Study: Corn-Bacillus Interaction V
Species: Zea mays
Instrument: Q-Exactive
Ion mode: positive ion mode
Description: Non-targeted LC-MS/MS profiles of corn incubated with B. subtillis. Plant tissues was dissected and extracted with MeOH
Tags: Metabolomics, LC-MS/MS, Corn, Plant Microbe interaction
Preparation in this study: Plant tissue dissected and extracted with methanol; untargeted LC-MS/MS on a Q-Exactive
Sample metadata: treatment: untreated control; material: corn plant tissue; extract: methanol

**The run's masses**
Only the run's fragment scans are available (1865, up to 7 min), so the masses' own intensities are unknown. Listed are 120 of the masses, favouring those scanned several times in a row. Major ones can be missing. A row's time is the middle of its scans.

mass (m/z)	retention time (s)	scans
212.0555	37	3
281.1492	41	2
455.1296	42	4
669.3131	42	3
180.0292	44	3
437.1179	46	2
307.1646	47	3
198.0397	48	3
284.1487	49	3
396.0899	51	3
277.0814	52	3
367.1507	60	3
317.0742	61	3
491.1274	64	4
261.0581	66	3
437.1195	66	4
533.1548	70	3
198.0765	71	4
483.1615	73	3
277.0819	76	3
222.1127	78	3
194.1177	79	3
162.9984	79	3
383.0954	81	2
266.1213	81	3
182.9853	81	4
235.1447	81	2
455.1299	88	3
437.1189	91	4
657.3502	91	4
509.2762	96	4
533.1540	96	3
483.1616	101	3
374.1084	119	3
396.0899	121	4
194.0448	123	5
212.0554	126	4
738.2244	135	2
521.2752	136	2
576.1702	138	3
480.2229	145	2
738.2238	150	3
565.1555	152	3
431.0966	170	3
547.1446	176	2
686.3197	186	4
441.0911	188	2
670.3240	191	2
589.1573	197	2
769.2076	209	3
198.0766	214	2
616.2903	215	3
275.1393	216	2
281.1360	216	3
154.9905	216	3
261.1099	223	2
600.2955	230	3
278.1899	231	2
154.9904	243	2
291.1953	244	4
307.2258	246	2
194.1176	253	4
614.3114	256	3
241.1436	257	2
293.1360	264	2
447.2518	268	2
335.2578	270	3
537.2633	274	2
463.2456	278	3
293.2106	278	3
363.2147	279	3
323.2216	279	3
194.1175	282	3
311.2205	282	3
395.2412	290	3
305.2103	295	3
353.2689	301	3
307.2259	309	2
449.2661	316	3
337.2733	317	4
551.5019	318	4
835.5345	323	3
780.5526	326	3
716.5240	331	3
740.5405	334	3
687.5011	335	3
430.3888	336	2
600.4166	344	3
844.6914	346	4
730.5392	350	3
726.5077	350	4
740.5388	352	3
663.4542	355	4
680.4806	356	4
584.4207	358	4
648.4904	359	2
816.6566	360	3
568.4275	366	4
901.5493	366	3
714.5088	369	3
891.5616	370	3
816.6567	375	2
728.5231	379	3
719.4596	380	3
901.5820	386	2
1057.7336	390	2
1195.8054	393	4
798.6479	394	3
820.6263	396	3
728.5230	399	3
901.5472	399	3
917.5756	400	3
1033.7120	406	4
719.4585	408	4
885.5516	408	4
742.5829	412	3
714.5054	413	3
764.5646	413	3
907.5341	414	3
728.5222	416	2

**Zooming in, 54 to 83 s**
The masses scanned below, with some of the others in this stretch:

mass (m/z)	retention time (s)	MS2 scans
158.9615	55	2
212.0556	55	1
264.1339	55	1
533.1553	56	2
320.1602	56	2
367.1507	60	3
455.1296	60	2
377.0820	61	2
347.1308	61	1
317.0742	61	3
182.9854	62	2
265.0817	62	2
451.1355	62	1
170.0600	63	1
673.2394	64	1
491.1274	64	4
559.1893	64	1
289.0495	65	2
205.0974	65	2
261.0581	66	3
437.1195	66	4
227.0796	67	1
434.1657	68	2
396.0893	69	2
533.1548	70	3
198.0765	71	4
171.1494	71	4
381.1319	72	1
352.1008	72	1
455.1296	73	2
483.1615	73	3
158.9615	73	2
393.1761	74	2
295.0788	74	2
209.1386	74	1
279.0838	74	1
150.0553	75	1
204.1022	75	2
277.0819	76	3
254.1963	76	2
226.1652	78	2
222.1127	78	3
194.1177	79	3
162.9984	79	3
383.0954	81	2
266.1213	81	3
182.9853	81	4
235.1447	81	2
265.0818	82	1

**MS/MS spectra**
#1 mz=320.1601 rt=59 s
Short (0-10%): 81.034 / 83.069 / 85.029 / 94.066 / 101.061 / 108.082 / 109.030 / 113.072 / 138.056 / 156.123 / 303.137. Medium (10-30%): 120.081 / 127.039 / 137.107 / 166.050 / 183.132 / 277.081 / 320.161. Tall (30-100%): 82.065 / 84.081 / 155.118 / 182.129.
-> Precursor ion composition C16H22N3O4+; no structure assigned.
Fragment ions: 81.034 C5H5O+ | 82.065 C5H8N+ | 84.081 C5H10N+ | 85.029 C4H5O2+ | 94.066 C6H8N+ | 120.081 C8H10N+ | 127.039 C6H7O3+ | 137.107 C8H13N2+ | 155.118 C8H15N2O+ | 166.050 C8H8NO3+ | 182.129 C9H16N3O+ | 320.161 precursor

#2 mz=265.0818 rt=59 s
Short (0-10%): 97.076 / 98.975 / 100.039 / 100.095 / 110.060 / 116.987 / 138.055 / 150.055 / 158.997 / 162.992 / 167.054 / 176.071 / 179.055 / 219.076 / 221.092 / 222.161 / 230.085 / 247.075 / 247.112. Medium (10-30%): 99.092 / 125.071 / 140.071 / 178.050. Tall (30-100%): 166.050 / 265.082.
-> Ion C12H13N2O5+, likely [M+H]+ of C12H12N2O5; structure open. Confidence 0.74.
Fragment ions: 97.076 C5H9N2+ | 100.039 C4H6NO2+ | 110.060 C6H8NO+ | 125.071 C6H9N2O+ | 138.055 C7H8NO2+ | 140.071 C7H10NO2+ | 150.055 C8H8NO2+ | 166.050 C8H8NO3+ | 176.071 C10H10NO2+ | 178.050 C9H8NO3+ | 219.076 C11H11N2O3+ | 221.092 C11H13N2O3+ | 265.082 precursor

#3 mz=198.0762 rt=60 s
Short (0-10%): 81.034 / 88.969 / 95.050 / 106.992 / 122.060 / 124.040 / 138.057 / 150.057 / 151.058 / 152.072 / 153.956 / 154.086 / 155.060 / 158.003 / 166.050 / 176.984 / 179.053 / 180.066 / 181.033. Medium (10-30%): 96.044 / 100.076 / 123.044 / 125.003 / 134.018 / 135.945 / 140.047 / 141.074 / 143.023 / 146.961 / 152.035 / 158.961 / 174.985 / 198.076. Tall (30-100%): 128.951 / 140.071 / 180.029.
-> Best ion formula, uncertain: C9H12NO4+. Some main peaks are unassigned, so the spectrum may be mixed.

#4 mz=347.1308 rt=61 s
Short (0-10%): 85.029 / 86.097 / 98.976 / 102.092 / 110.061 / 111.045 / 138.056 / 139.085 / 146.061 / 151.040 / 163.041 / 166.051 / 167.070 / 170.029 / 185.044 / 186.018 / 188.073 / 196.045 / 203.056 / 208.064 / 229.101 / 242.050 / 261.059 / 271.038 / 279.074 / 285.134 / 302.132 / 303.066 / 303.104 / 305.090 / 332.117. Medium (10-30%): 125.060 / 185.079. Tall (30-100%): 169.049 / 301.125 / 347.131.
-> Ion C13H24NaO9+, likely [M+Na]+ of C13H24O9; structure open. A better scan would help confirm this. Confidence 0.91.
Fragment ions: 85.029 C4H5O2+ | 125.060 C7H9O2+ | 167.070 C9H11O3+ | 169.049 C8H9O4+ | 185.044 C8H9O5+ | 185.079 C7H14NaO4+ | 203.056 C8H11O6+ | 261.059 C8H14NaO8+ | 301.125 C12H22NaO7+ | 303.104 C11H20NaO8+ | 347.131 precursor

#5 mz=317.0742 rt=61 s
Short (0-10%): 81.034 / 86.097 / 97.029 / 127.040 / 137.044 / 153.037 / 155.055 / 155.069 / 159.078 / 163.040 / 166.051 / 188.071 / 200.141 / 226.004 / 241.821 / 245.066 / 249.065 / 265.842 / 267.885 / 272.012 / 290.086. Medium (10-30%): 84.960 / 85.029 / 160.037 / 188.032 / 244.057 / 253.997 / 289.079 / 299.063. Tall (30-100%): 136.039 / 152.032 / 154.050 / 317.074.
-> Losses from the precursor: H2O to 299.063, CO to 289.079, C5H7NO3 to 188.032. By mass alone: 97.029 C5H5O2+, 86.097 C5H12N+, 85.029 C4H5O2+.

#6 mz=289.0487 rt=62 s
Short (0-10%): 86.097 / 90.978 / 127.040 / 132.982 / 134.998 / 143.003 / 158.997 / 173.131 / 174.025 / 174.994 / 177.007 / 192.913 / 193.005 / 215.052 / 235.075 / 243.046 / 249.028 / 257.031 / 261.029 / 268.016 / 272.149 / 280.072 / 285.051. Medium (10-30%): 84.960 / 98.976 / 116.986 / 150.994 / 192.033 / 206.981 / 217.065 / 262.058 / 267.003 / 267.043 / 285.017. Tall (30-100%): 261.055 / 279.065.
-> Probably not a sample metabolite as such: iron adduct ion, FeC12H18O3Na+. A better scan would help confirm this. Confidence 0.68.

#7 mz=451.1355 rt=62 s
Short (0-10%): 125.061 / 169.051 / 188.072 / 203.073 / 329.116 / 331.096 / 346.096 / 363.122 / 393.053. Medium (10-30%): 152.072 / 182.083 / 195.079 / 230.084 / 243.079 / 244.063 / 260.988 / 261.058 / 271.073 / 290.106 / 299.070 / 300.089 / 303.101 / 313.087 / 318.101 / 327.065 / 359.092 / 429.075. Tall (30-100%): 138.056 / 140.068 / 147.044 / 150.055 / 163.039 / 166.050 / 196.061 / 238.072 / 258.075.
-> Losses from the precursor: C6H12O6 to 271.073.

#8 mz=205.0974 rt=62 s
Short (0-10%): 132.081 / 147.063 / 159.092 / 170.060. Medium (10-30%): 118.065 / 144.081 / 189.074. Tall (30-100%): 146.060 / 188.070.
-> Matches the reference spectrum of Tryptophan. Formula C11H12N2O2, ion [M+H]+, structure C(N)(Cc1c[nH]c2ccccc12)C(=O)O. Ambiguous: O=C(O)CNCc1c[nH]c2ccccc12 fits too. Compound class: Organoheterocyclic compounds > Indoles and derivatives.
Fragment ions: 118.065 C8H8N+ | 132.081 C9H10N+ | 144.081 C10H10N+ | 146.060 C9H8NO+ | 159.092 C10H11N2+ | 170.060 C11H8NO+ | 188.070 C11H10NO2+

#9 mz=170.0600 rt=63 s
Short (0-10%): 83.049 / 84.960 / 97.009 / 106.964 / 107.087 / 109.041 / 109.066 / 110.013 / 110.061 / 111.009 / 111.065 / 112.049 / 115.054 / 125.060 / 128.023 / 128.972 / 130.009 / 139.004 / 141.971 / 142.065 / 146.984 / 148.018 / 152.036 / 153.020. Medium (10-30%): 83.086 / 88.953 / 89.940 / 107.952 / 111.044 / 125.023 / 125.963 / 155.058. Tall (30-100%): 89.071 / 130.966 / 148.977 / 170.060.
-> Best ion formula, uncertain: C11H8NO+. Another ion of the same compound would help confirm this. Some main peaks are unassigned, so the spectrum may be mixed.

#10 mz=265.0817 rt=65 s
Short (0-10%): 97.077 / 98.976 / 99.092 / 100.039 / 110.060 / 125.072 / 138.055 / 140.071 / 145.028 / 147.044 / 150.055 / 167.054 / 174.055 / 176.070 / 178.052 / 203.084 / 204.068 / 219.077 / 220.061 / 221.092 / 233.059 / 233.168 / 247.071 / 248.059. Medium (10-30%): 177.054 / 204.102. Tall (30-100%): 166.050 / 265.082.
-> Ion C12H13N2O5+, likely [M+H]+ of C12H12N2O5; structure open. Confidence 0.84.
Fragment ions: 100.039 C4H6NO2+ | 110.060 C6H8NO+ | 138.055 C7H8NO2+ | 140.071 C7H10NO2+ | 145.028 C9H5O2+ | 147.044 C9H7O2+ | 150.055 C8H8NO2+ | 166.050 C8H8NO3+ | 174.055 C10H8NO2+ | 176.070 C10H10NO2+ | 177.054 C10H9O3+ | 219.077 C11H11N2O3+ | 220.061 C11H10NO4+ | 221.092 C11H13N2O3+ | 247.071 C12H11N2O4+ | 265.082 precursor

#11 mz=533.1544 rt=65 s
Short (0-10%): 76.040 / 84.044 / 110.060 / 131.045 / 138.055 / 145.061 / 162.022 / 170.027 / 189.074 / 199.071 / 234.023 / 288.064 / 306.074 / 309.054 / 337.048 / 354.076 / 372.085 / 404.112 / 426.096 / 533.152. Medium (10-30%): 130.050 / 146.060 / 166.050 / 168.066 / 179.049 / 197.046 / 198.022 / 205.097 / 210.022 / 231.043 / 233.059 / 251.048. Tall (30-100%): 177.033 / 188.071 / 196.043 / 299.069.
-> Ion C20H29N4O11S+, likely [M+H]+ of C20H28N4O11S; structure open. A better scan would help confirm this. Confidence 0.72.
Fragment ions: 76.040 C2H6NO2+ | 84.044 C4H6NO+ | 110.060 C6H8NO+ | 130.050 C5H8NO3+ | 131.045 C4H7N2O3+ | 138.055 C7H8NO2+ | 145.061 C5H9N2O3+ | 146.060 C9H8NO+ | 162.022 C5H8NO3S+ | 166.050 C8H8NO3+ | 168.066 C8H10NO3+ | 170.027 C7H8NO2S+ | 188.071 C11H10NO2+ | 196.043 C9H10NO2S+ | 198.022 C8H8NO3S+ | 199.071 C8H11N2O4+ | 205.097 C11H13N2O2+ | 210.022 C9H8NO3S+ | 299.069 C12H15N2O5S+ | 309.054 C13H13N2O5S+ | 337.048 C14H13N2O6S+ | 404.112 C15H22N3O8S+ | 426.096 C17H20N3O8S+ | 533.152 precursor

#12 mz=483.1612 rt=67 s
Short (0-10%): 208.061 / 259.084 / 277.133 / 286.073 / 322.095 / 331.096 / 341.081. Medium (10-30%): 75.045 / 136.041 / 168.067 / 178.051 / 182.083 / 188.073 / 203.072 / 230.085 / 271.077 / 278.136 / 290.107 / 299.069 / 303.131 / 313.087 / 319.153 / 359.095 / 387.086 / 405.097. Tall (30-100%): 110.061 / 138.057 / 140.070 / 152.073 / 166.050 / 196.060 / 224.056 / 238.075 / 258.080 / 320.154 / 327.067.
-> By mass alone: 75.045 C3H7O2+.

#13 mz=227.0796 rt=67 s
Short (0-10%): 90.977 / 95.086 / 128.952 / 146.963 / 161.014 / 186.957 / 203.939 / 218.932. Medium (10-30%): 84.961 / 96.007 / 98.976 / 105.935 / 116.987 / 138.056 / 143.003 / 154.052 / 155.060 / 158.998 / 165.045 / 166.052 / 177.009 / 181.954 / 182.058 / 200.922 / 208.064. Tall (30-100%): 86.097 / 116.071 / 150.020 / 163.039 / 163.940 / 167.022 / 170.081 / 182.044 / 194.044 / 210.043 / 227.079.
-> Appears at about the same time as scan 8, and the two masses fit one molecule, C11H12N2O2, as [M+H]+ there and [M+Na]+ here. [M+Na]+ of C11H12N2O2, probably Tryptophan, NC(Cc1c[nH]c2ccccc12)C(=O)O. Confidence 0.78. Likely class: Indoles and derivatives. Another ion of the same compound would help confirm this.
Fragment ions: 95.086 C7H11+ | 96.007 C2H3NNaO2+ | 116.071 C5H10NO2+ | 154.052 C10H6N2+• | 155.060 C10H7N2+ | 170.081 C9H11N2Na+• | 182.044 C9H7N2NaO+• | 182.058 C10H9NNaO+ | 227.079 precursor

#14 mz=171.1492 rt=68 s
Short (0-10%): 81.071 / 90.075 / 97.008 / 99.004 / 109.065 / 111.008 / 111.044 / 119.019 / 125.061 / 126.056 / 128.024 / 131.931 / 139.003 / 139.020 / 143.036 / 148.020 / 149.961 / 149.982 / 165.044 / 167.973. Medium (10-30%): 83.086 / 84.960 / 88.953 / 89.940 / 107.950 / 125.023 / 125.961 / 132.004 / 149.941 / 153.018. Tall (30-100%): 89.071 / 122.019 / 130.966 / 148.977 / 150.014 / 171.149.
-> Best ion formula, uncertain: C9H19N2O+. A better scan would help confirm this. Some main peaks are unassigned, so the spectrum may be mixed.

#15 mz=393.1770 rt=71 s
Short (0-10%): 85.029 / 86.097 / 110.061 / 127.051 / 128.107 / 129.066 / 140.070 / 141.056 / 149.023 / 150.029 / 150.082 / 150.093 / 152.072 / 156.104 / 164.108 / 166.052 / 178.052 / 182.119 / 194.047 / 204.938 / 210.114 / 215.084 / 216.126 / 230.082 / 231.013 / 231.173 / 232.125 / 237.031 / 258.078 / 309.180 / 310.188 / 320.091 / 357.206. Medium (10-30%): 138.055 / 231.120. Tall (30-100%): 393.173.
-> By mass alone: 110.061 C6H8NO+, 86.097 C5H12N+, 85.029 C4H5O2+.

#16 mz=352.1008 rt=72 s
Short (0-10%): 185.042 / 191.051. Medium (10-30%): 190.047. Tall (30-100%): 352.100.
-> Ion C14H19NNaO8+, likely [M+Na]+ of C14H19NO8; structure open. Confidence 0.71.
Fragment ions: 185.042 C6H10NaO5+ | 190.047 C8H9NNaO3+ | 352.100 precursor
Candidates for C14H19NO8 [M+Na]+, with the chance of each: Lithospermoside, N#CC=C1C=CC(O)C(O)C1OC1OC(CO)C(O)C(O)C1O: 0.10 | something else: 0.90

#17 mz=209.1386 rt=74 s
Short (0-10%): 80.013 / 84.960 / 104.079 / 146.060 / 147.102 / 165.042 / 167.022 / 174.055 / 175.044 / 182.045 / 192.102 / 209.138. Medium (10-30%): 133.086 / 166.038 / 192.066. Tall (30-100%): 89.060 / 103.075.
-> [M+H]+ of C9H20O5; best candidate, uncertain: COCCOCCOCCOCCO. Confidence 0.68. Likely class: Organooxygen compounds.
Fragment ions: 89.060 C4H9O2+ | 103.075 C5H11O2+ | 133.086 C6H13O3+ | 147.102 C7H15O3+ | 209.138 precursor
Candidates for C9H20O5 [M+H]+, with the chance of each: COCCOCCOCCOCCO: 0.68 | something else: 0.32

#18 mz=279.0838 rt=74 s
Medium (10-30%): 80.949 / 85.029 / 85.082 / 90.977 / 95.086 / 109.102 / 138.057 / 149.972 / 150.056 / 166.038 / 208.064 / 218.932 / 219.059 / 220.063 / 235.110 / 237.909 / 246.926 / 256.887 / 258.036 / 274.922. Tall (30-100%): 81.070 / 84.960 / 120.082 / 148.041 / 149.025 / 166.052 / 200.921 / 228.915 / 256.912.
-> By mass alone: 109.102 C8H13+, 95.086 C7H11+, 85.029 C4H5O2+, 81.070 C6H9+.

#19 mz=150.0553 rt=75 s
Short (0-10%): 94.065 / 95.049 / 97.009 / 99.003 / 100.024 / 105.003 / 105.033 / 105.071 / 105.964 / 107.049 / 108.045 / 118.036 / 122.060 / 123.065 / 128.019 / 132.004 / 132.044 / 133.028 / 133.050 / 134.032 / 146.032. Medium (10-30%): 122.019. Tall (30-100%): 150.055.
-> Ion C8H8NO2+, likely [M+H]+ of C8H7NO2; structure open.

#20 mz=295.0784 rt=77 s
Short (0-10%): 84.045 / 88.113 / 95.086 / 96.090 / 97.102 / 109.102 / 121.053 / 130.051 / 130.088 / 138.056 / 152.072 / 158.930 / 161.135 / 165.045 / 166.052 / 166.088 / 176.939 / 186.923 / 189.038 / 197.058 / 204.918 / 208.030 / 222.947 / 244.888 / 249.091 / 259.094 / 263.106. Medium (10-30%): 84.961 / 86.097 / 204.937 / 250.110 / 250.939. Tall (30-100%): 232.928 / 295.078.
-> Reads as inorganic or metal-containing ion. Confidence 0.80.

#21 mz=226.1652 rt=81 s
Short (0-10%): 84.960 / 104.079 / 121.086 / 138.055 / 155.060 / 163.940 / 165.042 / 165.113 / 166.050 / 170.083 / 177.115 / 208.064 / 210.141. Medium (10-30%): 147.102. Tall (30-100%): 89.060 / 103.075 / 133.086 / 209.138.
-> Comes out with scan 17, and the two masses fit one molecule, C9H20O5, as [M+H]+ there and [M+NH4]+ here. [M+NH4]+ of C9H20O5, probably COCCOCCOCCOCCO. Confidence 0.80. Likely class: Organooxygen compounds.
Fragment ions: 89.060 C4H9O2+ | 103.075 C5H11O2+ | 121.086 C5H13O3+ | 133.086 C6H13O3+ | 147.102 C7H15O3+ | 209.138 C9H21O5+
Candidates for C9H20O5 [M+NH4]+, with the chance of each: COCCOCCOCCOCCO: 0.80 | something else: 0.20

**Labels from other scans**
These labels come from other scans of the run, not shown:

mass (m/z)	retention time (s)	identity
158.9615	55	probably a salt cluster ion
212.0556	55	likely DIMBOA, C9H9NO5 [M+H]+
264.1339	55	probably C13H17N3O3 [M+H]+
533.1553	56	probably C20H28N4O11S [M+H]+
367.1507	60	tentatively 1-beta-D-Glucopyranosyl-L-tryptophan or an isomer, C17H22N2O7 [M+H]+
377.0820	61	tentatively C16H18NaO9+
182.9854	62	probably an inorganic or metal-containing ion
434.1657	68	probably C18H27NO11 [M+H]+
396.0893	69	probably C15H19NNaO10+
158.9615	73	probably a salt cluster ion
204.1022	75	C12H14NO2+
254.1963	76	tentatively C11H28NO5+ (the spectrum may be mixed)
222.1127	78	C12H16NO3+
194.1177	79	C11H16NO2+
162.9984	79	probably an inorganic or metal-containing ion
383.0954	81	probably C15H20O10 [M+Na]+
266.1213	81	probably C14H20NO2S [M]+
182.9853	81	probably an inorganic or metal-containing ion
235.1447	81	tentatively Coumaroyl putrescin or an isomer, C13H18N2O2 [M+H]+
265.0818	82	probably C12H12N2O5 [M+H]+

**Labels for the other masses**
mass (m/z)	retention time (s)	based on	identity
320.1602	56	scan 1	C16H22N3O4+
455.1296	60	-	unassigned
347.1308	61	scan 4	probably C13H24O9 [M+Na]+
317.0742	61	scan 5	unassigned
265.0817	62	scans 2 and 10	probably C12H12N2O5 [M+H]+
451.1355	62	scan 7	unassigned
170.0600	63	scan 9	tentatively C11H8NO+ (the spectrum may be mixed)
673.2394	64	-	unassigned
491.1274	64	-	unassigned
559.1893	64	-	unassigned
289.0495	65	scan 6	probably an iron adduct ion
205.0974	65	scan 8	putatively Tryptophan or an isomer, C11H12N2O2 [M+H]+
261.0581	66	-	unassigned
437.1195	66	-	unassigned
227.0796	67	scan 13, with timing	probably [M+Na]+ of the molecule that gives 205.0974 (putatively Tryptophan or an isomer)
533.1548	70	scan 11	probably C20H28N4O11S [M+H]+
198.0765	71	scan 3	tentatively C9H12NO4+ (the spectrum may be mixed)
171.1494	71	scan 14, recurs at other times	tentatively C9H19N2O+ (the spectrum may be mixed) (perhaps background, or a peak's tail)
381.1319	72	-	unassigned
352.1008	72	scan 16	probably C14H19NO8 [M+Na]+
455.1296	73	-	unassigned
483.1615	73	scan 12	unassigned
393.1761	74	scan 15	unassigned
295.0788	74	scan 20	probably an inorganic or metal-containing ion
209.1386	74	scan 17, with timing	probably [M+H]+ of the molecule that gives 226.1652 (likely COCCOCCOCCOCCO), usually a lab contaminant
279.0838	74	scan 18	unassigned
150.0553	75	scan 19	probably C8H7NO2 [M+H]+
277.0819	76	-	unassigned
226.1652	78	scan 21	likely COCCOCCOCCOCCO, C9H20O5 [M+NH4]+, usually a lab contaminant

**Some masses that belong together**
- At 65 s, 2 masses probably come from one molecule, putatively Tryptophan or an isomer (C11H12N2O2): 205.0974 [M+H]+ and 227.0796 [M+Na]+.
- At 78 s, 2 masses probably come from one molecule, likely COCCOCCOCCOCCO (C9H20O5), usually a lab contaminant: 226.1652 [M+NH4]+ and 209.1386 [M+H]+.